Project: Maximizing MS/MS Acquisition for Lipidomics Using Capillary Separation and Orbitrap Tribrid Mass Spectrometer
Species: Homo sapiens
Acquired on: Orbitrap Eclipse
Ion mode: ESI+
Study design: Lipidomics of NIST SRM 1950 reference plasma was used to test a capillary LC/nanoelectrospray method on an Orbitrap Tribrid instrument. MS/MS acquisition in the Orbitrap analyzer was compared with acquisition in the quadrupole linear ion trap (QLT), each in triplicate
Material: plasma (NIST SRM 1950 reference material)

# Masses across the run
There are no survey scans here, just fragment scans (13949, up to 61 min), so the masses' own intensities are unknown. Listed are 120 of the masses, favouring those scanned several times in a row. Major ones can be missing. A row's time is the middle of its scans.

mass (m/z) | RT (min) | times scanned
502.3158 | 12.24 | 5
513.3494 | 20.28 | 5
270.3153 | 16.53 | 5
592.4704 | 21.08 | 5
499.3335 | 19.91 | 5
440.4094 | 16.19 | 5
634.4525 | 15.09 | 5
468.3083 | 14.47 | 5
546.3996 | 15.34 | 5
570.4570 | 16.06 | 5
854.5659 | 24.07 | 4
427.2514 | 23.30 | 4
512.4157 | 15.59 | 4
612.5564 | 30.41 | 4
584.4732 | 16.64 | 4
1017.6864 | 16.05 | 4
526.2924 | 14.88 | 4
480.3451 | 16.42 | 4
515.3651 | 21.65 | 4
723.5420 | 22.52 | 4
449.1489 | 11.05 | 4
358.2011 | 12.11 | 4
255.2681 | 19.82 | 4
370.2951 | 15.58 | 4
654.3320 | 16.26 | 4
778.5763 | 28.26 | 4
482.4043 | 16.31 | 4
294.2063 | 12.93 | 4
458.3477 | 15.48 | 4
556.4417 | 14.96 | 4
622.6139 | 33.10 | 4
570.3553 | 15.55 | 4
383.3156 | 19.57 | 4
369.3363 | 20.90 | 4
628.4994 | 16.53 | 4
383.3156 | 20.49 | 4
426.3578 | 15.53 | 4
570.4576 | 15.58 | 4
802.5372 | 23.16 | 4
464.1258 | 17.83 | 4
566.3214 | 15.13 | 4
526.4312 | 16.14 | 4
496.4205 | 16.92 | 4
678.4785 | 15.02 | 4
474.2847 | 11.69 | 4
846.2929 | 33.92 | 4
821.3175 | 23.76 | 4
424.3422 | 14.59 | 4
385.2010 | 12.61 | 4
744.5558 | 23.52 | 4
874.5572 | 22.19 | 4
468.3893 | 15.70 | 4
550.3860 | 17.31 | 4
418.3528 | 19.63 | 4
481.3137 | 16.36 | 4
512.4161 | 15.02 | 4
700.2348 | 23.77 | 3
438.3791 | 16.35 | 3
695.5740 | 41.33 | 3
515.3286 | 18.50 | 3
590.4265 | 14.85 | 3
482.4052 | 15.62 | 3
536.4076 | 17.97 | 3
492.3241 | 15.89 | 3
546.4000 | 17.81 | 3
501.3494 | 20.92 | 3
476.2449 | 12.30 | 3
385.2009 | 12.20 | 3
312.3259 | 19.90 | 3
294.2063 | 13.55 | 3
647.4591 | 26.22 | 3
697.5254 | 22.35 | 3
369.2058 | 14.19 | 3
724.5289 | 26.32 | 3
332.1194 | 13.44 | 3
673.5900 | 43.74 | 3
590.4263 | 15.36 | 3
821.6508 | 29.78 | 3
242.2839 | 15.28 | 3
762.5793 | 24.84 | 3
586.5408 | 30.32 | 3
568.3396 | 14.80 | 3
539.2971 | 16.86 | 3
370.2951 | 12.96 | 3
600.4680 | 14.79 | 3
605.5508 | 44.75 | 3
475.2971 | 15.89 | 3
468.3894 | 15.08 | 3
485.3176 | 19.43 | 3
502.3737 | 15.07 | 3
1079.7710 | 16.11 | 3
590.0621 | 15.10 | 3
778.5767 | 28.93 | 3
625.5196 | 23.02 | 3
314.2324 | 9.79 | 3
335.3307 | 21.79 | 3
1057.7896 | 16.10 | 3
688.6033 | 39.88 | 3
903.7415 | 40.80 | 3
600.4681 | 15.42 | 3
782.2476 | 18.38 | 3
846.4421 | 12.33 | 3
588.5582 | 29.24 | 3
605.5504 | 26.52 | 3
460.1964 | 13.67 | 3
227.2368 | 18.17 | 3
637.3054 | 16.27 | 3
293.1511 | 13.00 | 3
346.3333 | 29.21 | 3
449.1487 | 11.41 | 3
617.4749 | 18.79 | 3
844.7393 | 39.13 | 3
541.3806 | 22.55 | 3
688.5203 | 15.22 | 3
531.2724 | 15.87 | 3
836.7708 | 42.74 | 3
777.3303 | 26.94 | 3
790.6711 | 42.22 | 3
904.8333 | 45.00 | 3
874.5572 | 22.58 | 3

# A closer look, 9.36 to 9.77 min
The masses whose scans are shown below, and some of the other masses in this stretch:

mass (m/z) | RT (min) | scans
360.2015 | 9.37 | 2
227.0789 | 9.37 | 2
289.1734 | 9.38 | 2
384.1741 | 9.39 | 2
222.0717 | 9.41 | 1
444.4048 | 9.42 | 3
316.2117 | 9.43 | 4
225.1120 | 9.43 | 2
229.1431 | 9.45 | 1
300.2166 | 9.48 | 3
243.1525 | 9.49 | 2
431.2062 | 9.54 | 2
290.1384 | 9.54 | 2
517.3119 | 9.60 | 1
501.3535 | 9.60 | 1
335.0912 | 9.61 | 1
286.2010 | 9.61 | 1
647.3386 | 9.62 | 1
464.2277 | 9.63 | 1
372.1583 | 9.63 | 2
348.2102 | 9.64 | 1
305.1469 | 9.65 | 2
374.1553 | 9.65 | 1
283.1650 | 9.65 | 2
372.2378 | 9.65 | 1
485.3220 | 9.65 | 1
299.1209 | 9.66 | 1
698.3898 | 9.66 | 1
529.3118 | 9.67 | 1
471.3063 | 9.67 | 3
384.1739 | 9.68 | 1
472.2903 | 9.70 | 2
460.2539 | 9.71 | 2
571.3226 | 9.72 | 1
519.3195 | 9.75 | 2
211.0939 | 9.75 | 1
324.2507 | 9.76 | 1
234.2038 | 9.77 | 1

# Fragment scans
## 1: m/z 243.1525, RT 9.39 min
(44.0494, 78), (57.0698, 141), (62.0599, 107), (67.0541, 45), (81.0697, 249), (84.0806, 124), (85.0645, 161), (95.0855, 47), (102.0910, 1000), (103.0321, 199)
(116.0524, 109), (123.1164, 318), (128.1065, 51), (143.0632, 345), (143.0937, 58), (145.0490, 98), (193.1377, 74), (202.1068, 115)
Ion C12H23N2OS+, likely [M+H]+ of C12H22N2OS; structure open.
Peak formulas, by exact mass:
m/z 44.0494 C2H6N+
m/z 57.0698 C4H9+
m/z 62.0599 C2H8NO+
m/z 67.0541 C5H7+
m/z 81.0697 C6H9+
m/z 84.0806 C5H10N+
m/z 85.0645 C5H9O+
m/z 95.0855 C7H11+
m/z 102.0910 C5H12NO+
m/z 103.0321 C3H7N2S+
m/z 116.0524 C5H10NS+
m/z 123.1164 C9H15+
m/z 128.1065 C7H14NO+
m/z 143.0632 C6H11N2S+

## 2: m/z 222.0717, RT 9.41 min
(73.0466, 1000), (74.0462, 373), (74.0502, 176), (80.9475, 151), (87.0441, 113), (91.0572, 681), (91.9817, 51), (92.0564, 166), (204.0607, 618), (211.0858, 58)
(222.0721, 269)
Mass differences fit H2O to 204.0607.

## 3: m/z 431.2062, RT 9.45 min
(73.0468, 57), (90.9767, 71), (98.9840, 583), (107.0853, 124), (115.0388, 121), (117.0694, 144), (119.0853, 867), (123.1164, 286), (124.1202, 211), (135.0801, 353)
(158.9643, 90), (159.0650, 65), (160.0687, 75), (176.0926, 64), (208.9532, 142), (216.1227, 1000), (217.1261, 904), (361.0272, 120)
Best ion formula, uncertain: C24H31O7+. This spectrum alone may not be enough to confirm it. Some main peaks are unassigned, so the spectrum may be mixed.

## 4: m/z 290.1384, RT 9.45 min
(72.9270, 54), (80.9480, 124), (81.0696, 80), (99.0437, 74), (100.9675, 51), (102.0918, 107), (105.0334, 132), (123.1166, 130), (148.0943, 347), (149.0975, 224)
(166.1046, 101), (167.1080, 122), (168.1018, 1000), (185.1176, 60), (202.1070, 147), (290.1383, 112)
Tentatively Benzoylecgonine, CN1C2CCC1C(C(=O)O)C(OC(=O)c1ccccc1)C2 (C16H19NO4, [M+H]+).
Peak formulas, by exact mass:
m/z 81.0696 C6H9+
m/z 99.0437 C5H7O2+
m/z 102.0918 C5H12NO+
m/z 105.0334 C7H5O+
m/z 123.1166 C9H15+
m/z 168.1018 C9H14NO2+
m/z 185.1176 C10H17O3+
m/z 202.1070 C9H16NO4+
m/z 290.1383 C16H20NO4+ precursor
Chance of each structure for C16H19NO4 [M+H]+:
Benzoylecgonine, CN1C2CCC1C(C(=O)O)C(OC(=O)c1ccccc1)C2 0.57
Norcocaine, COC(=O)C1C2CCC(CC1OC(=O)c1ccccc1)N2 0.21
not listed 0.22

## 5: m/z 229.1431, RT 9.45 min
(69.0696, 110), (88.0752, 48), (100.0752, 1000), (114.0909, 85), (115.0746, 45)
Best ion formula, uncertain: C12H21O4+. This spectrum alone may not be enough to confirm it. Some main peaks are unassigned, so the spectrum may be mixed.

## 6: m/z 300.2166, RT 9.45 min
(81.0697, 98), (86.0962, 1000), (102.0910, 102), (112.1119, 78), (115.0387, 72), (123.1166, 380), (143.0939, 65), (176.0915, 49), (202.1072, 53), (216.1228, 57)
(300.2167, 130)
Best ion formula, uncertain: C16H30NO4+.
Peak formulas, by exact mass:
m/z 81.0697 C6H9+
m/z 86.0962 C5H12N+
m/z 102.0910 C5H12NO+
m/z 112.1119 C7H14N+
m/z 115.0387 C5H7O3+
m/z 123.1166 C9H15+
m/z 176.0915 C7H14NO4+
m/z 202.1072 C9H16NO4+
m/z 216.1228 C10H18NO4+
m/z 300.2167 C16H30NO4+ precursor
Chance of each structure for C16H29NO4 [M+H]+:
CC(=O)CCC(=O)OC1CC(C)(C)N(CCO)C(C)(C)C1 0.04
CCN1C(C)(C)CC(OC(=O)CCCC(=O)O)CC1(C)C (in silico) 0.04
CCN1C(C)(C)CC(OC(=O)CCC(=O)OC)CC1(C)C 0.03
not listed 0.89

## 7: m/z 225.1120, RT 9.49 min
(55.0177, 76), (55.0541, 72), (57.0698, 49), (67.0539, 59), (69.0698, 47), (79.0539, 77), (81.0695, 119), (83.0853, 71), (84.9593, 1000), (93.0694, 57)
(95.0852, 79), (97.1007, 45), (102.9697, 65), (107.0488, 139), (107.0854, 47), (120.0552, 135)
Best ion formula, uncertain: C12H17O4+. Some main peaks are unassigned, so the spectrum may be mixed.

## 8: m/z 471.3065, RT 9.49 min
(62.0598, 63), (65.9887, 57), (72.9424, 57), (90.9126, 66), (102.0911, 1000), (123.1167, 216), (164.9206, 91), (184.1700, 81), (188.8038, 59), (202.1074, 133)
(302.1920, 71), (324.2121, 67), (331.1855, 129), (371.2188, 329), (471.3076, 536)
Fragments with one fitting formula: 123.1167 C9H15+, 102.0911 C5H12NO+, 62.0598 C2H8NO+.

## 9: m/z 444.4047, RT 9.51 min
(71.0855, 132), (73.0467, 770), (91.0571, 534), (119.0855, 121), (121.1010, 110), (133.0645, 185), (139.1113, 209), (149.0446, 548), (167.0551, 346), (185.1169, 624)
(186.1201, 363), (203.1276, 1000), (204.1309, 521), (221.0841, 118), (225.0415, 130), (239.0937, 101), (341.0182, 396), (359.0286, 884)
Ion C26H54NO4+, likely [M+NH4]+ of C26H50O4; structure open. Some main peaks are unassigned, so the spectrum may be mixed.

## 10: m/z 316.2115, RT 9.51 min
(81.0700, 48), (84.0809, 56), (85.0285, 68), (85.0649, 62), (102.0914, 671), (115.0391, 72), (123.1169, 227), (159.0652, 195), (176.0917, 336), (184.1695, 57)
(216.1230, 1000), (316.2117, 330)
Tentatively COC(=O)CCC(=O)OCCN1C(C)(C)CC(O)CC1(C)C (C16H29NO5, [M+H]+).
Peak formulas, by exact mass:
m/z 81.0700 C6H9+
m/z 84.0809 C5H10N+
m/z 85.0285 C4H5O2+
m/z 85.0649 C5H9O+
m/z 102.0914 C5H12NO+
m/z 115.0391 C5H7O3+
m/z 123.1169 C9H15+
m/z 159.0652 C7H11O4+
m/z 176.0917 C7H14NO4+
m/z 184.1695 C11H22NO+
m/z 216.1230 C10H18NO4+
m/z 316.2117 C16H30NO5+ precursor
Chance of each structure for C16H29NO5 [M+H]+:
COC(=O)CCC(=O)OCCN1C(C)(C)CC(O)CC1(C)C 0.50
C=C(CC(=O)OC)OOCCN1C(C)(C)CC(O)CC1(C)C 0.06
COC(=O)CCC(=O)OCCN1C(C)(C)CCC(O)C1(C)C 0.03
not listed 0.41

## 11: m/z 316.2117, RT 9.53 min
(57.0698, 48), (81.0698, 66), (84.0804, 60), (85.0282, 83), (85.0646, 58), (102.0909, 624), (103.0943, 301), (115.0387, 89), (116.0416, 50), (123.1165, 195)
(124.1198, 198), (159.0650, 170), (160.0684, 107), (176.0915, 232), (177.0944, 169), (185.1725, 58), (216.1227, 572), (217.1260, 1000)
The ion is C16H30NO5+.
Peak formulas, by exact mass:
m/z 57.0698 C4H9+
m/z 81.0698 C6H9+
m/z 84.0804 C5H10N+
m/z 85.0282 C4H5O2+
m/z 85.0646 C5H9O+
m/z 102.0909 C5H12NO+
m/z 115.0387 C5H7O3+
m/z 123.1165 C9H15+
m/z 159.0650 C7H11O4+
m/z 176.0915 C7H14NO4+
m/z 216.1227 C10H18NO4+

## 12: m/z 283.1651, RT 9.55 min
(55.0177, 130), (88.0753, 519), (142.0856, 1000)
Best ion formula, uncertain: C14H23N2O4+.
Peak formulas, by exact mass:
m/z 55.0177 C3H3O+
m/z 88.0753 C4H10NO+
m/z 142.0856 C7H12NO2+

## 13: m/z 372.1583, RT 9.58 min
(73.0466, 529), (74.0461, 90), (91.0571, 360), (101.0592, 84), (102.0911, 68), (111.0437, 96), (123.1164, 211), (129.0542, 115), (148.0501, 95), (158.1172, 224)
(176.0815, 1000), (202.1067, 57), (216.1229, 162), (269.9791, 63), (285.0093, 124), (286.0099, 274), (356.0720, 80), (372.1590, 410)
C19H22ClN5O, seen as [M+H]+; assigned to Trazodone, O=c1n(CCCN2CCN(c3cccc(Cl)c3)CC2)nc2ccccn12.

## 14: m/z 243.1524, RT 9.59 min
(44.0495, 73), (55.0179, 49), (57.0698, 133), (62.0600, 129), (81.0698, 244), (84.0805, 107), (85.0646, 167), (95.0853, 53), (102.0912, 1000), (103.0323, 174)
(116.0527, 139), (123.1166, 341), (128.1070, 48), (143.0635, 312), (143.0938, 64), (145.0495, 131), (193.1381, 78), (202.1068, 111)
Ion C12H23N2OS+, likely [M+H]+ of C12H22N2OS; structure open.
Peak formulas, by exact mass:
m/z 44.0495 C2H6N+
m/z 55.0179 C3H3O+
m/z 57.0698 C4H9+
m/z 62.0600 C2H8NO+
m/z 81.0698 C6H9+
m/z 84.0805 C5H10N+
m/z 85.0646 C5H9O+
m/z 95.0853 C7H11+
m/z 102.0912 C5H12NO+
m/z 103.0323 C3H7N2S+
m/z 116.0527 C5H10NS+
m/z 123.1166 C9H15+
m/z 128.1070 C7H14NO+
m/z 143.0635 C6H11N2S+

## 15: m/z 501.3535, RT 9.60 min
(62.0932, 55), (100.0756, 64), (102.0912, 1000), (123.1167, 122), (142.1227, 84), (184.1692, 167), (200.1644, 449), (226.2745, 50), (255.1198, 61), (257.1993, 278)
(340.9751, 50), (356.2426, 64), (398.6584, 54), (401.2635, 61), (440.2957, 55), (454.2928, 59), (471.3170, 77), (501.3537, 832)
Fragments with one fitting formula: 142.1227 C8H16NO+, 123.1167 C9H15+, 102.0912 C5H12NO+, 100.0756 C5H10NO+. Tentative formulas, best first: C26H49N2O7+ 0.45.

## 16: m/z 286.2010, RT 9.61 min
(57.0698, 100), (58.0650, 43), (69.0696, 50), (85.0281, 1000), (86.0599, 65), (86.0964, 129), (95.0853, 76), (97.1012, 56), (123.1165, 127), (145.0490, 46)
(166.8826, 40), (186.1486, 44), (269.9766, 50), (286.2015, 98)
The ion is C15H28NO4+.
Peak formulas, by exact mass:
m/z 57.0698 C4H9+
m/z 58.0650 C3H8N+
m/z 69.0696 C5H9+
m/z 85.0281 C4H5O2+
m/z 86.0599 C4H8NO+
m/z 86.0964 C5H12N+
m/z 95.0853 C7H11+
m/z 97.1012 C7H13+
m/z 123.1165 C9H15+
m/z 145.0490 C6H9O4+
m/z 186.1486 C10H20NO2+
m/z 286.2015 C15H28NO4+ precursor

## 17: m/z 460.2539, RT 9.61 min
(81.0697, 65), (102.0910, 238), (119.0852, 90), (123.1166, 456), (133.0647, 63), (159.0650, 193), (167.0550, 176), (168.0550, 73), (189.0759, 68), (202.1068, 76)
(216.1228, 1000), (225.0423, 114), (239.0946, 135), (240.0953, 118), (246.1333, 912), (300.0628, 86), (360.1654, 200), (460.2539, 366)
Ion C22H38NO9+, likely [M+H]+ of C22H37NO9; structure open.
Peak formulas, by exact mass:
m/z 81.0697 C6H9+
m/z 102.0910 C5H12NO+
m/z 119.0852 C9H11+
m/z 123.1166 C9H15+
m/z 133.0647 C9H9O+
m/z 159.0650 C7H11O4+
m/z 167.0550 C5H11O6+
m/z 189.0759 C8H13O5+
m/z 202.1068 C9H16NO4+
m/z 216.1228 C10H18NO4+
m/z 225.0423 C13H7NO3+•
m/z 246.1333 C11H20NO5+
m/z 360.1654 C16H26NO8+
m/z 460.2539 C22H38NO9+ precursor
Chance of each structure for C22H37NO9 [M+H]+:
COC(=O)CCC(=O)OC1CC(C)(C)N(CCOC(=O)CCC(=O)OCCO)C(C)(C)C1 (in silico) 0.20
not listed 0.80

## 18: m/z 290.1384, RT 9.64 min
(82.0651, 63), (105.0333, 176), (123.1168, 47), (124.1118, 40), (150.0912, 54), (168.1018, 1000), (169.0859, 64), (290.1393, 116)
C16H19NO4, [M+H]+: Benzoylecgonine or an isomer (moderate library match). CN1C2CCC1C(C(=O)O)C(OC(=O)c1ccccc1)C2.
Peak formulas, by exact mass:
m/z 82.0651 C5H8N+
m/z 105.0333 C7H5O+
m/z 124.1118 C8H14N+
m/z 150.0912 C9H12NO+
m/z 168.1018 C9H14NO2+
m/z 290.1393 C16H20NO4+ precursor

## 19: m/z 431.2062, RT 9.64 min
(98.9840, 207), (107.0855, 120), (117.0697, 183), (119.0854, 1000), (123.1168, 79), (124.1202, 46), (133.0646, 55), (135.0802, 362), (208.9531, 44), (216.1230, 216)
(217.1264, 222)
Fragments with one fitting formula: 135.0802 C9H11O+, 123.1168 C9H15+, 119.0854 C9H11+, 117.0697 C9H9+, 107.0855 C8H11+.

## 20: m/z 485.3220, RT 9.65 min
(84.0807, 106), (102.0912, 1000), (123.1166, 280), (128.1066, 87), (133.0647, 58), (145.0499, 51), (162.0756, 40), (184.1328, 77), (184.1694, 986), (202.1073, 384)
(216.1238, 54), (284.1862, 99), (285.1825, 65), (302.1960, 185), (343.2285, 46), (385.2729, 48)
Fragments with one fitting formula: 128.1066 C7H14NO+, 123.1166 C9H15+, 102.0912 C5H12NO+, 84.0807 C5H10N+.

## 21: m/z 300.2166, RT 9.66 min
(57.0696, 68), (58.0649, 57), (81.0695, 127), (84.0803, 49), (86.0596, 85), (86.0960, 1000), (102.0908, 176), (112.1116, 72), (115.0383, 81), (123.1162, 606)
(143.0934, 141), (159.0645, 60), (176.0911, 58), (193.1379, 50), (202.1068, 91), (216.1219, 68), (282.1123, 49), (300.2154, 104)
Best ion formula, uncertain: C16H30NO4+.
Peak formulas, by exact mass:
m/z 57.0696 C4H9+
m/z 58.0649 C3H8N+
m/z 81.0695 C6H9+
m/z 84.0803 C5H10N+
m/z 86.0596 C4H8NO+
m/z 86.0960 C5H12N+
m/z 102.0908 C5H12NO+
m/z 112.1116 C7H14N+
m/z 115.0383 C5H7O3+
m/z 123.1162 C9H15+
m/z 159.0645 C7H11O4+
m/z 176.0911 C7H14NO4+
m/z 202.1068 C9H16NO4+
m/z 216.1219 C10H18NO4+
m/z 300.2154 C16H30NO4+ precursor
Chance of each structure for C16H29NO4 [M+H]+:
CC(=O)CCC(=O)OC1CC(C)(C)N(CCO)C(C)(C)C1 0.04
CCN1C(C)(C)CC(OC(=O)CCCC(=O)O)CC1(C)C (in silico) 0.04
CCN1C(C)(C)CC(OC(=O)CCC(=O)OC)CC1(C)C 0.03
not listed 0.89

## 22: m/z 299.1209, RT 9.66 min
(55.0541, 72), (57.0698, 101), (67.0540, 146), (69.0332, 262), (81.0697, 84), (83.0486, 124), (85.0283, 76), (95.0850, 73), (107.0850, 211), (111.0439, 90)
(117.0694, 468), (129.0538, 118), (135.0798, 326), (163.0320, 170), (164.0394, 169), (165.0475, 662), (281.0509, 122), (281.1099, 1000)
Ion C17H19N2OS+, likely [M+H]+ of C17H18N2OS; structure open.
Peak formulas, by exact mass:
m/z 55.0541 C4H7+
m/z 57.0698 C4H9+
m/z 67.0540 C5H7+
m/z 69.0332 C4H5O+
m/z 81.0697 C6H9+
m/z 83.0486 C5H7O+
m/z 95.0850 C7H11+
m/z 107.0850 C8H11+
m/z 117.0694 C9H9+
m/z 135.0798 C9H11O+
m/z 163.0320 C8H7N2S+
m/z 164.0394 C8H8N2S+•
m/z 165.0475 C8H9N2S+
m/z 281.1099 C17H17N2S+
Chance of each structure for C17H18N2OS [M+H]+:
Cc1ccc2nc(SCC(C)(O)c3ccccc3)[nH]c2c1 0.22
not listed 0.78

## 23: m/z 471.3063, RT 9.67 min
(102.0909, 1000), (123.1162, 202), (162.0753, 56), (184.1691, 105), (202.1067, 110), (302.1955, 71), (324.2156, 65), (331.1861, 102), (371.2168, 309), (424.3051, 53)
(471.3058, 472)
Tentative formulas, best first: C24H43N2O7+ 0.63. If C24H43N2O7+: assigned ions: 371.2168 C18H31N2O6+, 331.1861 C15H27N2O6+, 324.2156 C18H30NO4+, 302.1955 C15H28NO5+, 202.1067 C9H16NO4+, 184.1691 C11H22NO+, 162.0753 C6H12NO4+, 123.1162 C9H15+, 102.0909 C5H12NO+.

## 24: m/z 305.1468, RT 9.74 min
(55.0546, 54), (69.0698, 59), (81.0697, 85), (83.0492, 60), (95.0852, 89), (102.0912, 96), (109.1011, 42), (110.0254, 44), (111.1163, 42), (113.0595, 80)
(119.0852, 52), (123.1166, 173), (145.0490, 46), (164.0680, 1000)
The ion is C14H22N2NaO4+.
Peak formulas, by exact mass:
m/z 55.0546 C4H7+
m/z 69.0698 C5H9+
m/z 81.0697 C6H9+
m/z 83.0492 C5H7O+
m/z 95.0852 C7H11+
m/z 102.0912 C5H12NO+
m/z 109.1011 C8H13+
m/z 111.1163 C8H15+
m/z 113.0595 C6H9O2+
m/z 119.0852 C9H11+
m/z 123.1166 C9H15+
m/z 145.0490 C6H9O4+
m/z 164.0680 C7H11NNaO2+

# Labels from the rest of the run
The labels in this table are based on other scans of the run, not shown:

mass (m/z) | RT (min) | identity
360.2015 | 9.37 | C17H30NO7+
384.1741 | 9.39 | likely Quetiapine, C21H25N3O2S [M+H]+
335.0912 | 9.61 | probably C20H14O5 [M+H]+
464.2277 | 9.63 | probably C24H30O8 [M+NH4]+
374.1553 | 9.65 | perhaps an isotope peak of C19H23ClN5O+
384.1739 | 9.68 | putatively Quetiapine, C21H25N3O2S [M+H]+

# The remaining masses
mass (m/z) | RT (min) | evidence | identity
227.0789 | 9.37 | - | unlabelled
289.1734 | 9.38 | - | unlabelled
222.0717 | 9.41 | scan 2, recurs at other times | unlabelled (perhaps background, or a peak's tail)
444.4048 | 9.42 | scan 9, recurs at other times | probably C26H50O4 [M+NH4]+ (the spectrum may be mixed) (perhaps background, or a peak's tail)
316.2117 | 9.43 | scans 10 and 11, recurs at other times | tentatively COC(=O)CCC(=O)OCCN1C(C)(C)CC(O)CC1(C)C, C16H29NO5 [M+H]+, usually a lab contaminant (perhaps background, or a peak's tail)
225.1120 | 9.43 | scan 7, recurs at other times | tentatively C12H17O4+ (the spectrum may be mixed) (perhaps background, or a peak's tail)
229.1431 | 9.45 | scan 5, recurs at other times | tentatively C12H21O4+ (the spectrum may be mixed) (perhaps background, or a peak's tail)
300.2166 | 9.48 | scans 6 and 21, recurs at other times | tentatively C16H30NO4+ (perhaps background, or a peak's tail)
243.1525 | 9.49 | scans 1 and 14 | probably C12H22N2OS [M+H]+
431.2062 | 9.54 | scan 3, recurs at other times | tentatively C24H31O7+ (the spectrum may be mixed) (perhaps background, or a peak's tail)
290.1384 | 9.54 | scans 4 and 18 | tentatively Benzoylecgonine, C16H19NO4 [M+H]+
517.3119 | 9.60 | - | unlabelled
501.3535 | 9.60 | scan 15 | unlabelled
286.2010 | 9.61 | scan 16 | C15H28NO4+
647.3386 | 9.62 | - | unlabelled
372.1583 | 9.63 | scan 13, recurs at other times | likely Trazodone, C19H22ClN5O [M+H]+ (perhaps background, or a peak's tail)
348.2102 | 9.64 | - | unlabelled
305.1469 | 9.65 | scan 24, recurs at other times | C14H22N2NaO4+ (perhaps background, or a peak's tail)
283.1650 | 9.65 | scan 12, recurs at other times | tentatively C14H23N2O4+ (perhaps background, or a peak's tail)
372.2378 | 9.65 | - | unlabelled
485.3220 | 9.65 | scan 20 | unlabelled
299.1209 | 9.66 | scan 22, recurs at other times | probably C17H18N2OS [M+H]+ (perhaps background, or a peak's tail)
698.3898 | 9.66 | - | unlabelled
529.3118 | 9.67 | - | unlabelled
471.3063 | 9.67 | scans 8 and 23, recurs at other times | unlabelled (perhaps background, or a peak's tail)
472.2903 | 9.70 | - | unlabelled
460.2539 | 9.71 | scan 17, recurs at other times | probably C22H37NO9 [M+H]+ (perhaps background, or a peak's tail)
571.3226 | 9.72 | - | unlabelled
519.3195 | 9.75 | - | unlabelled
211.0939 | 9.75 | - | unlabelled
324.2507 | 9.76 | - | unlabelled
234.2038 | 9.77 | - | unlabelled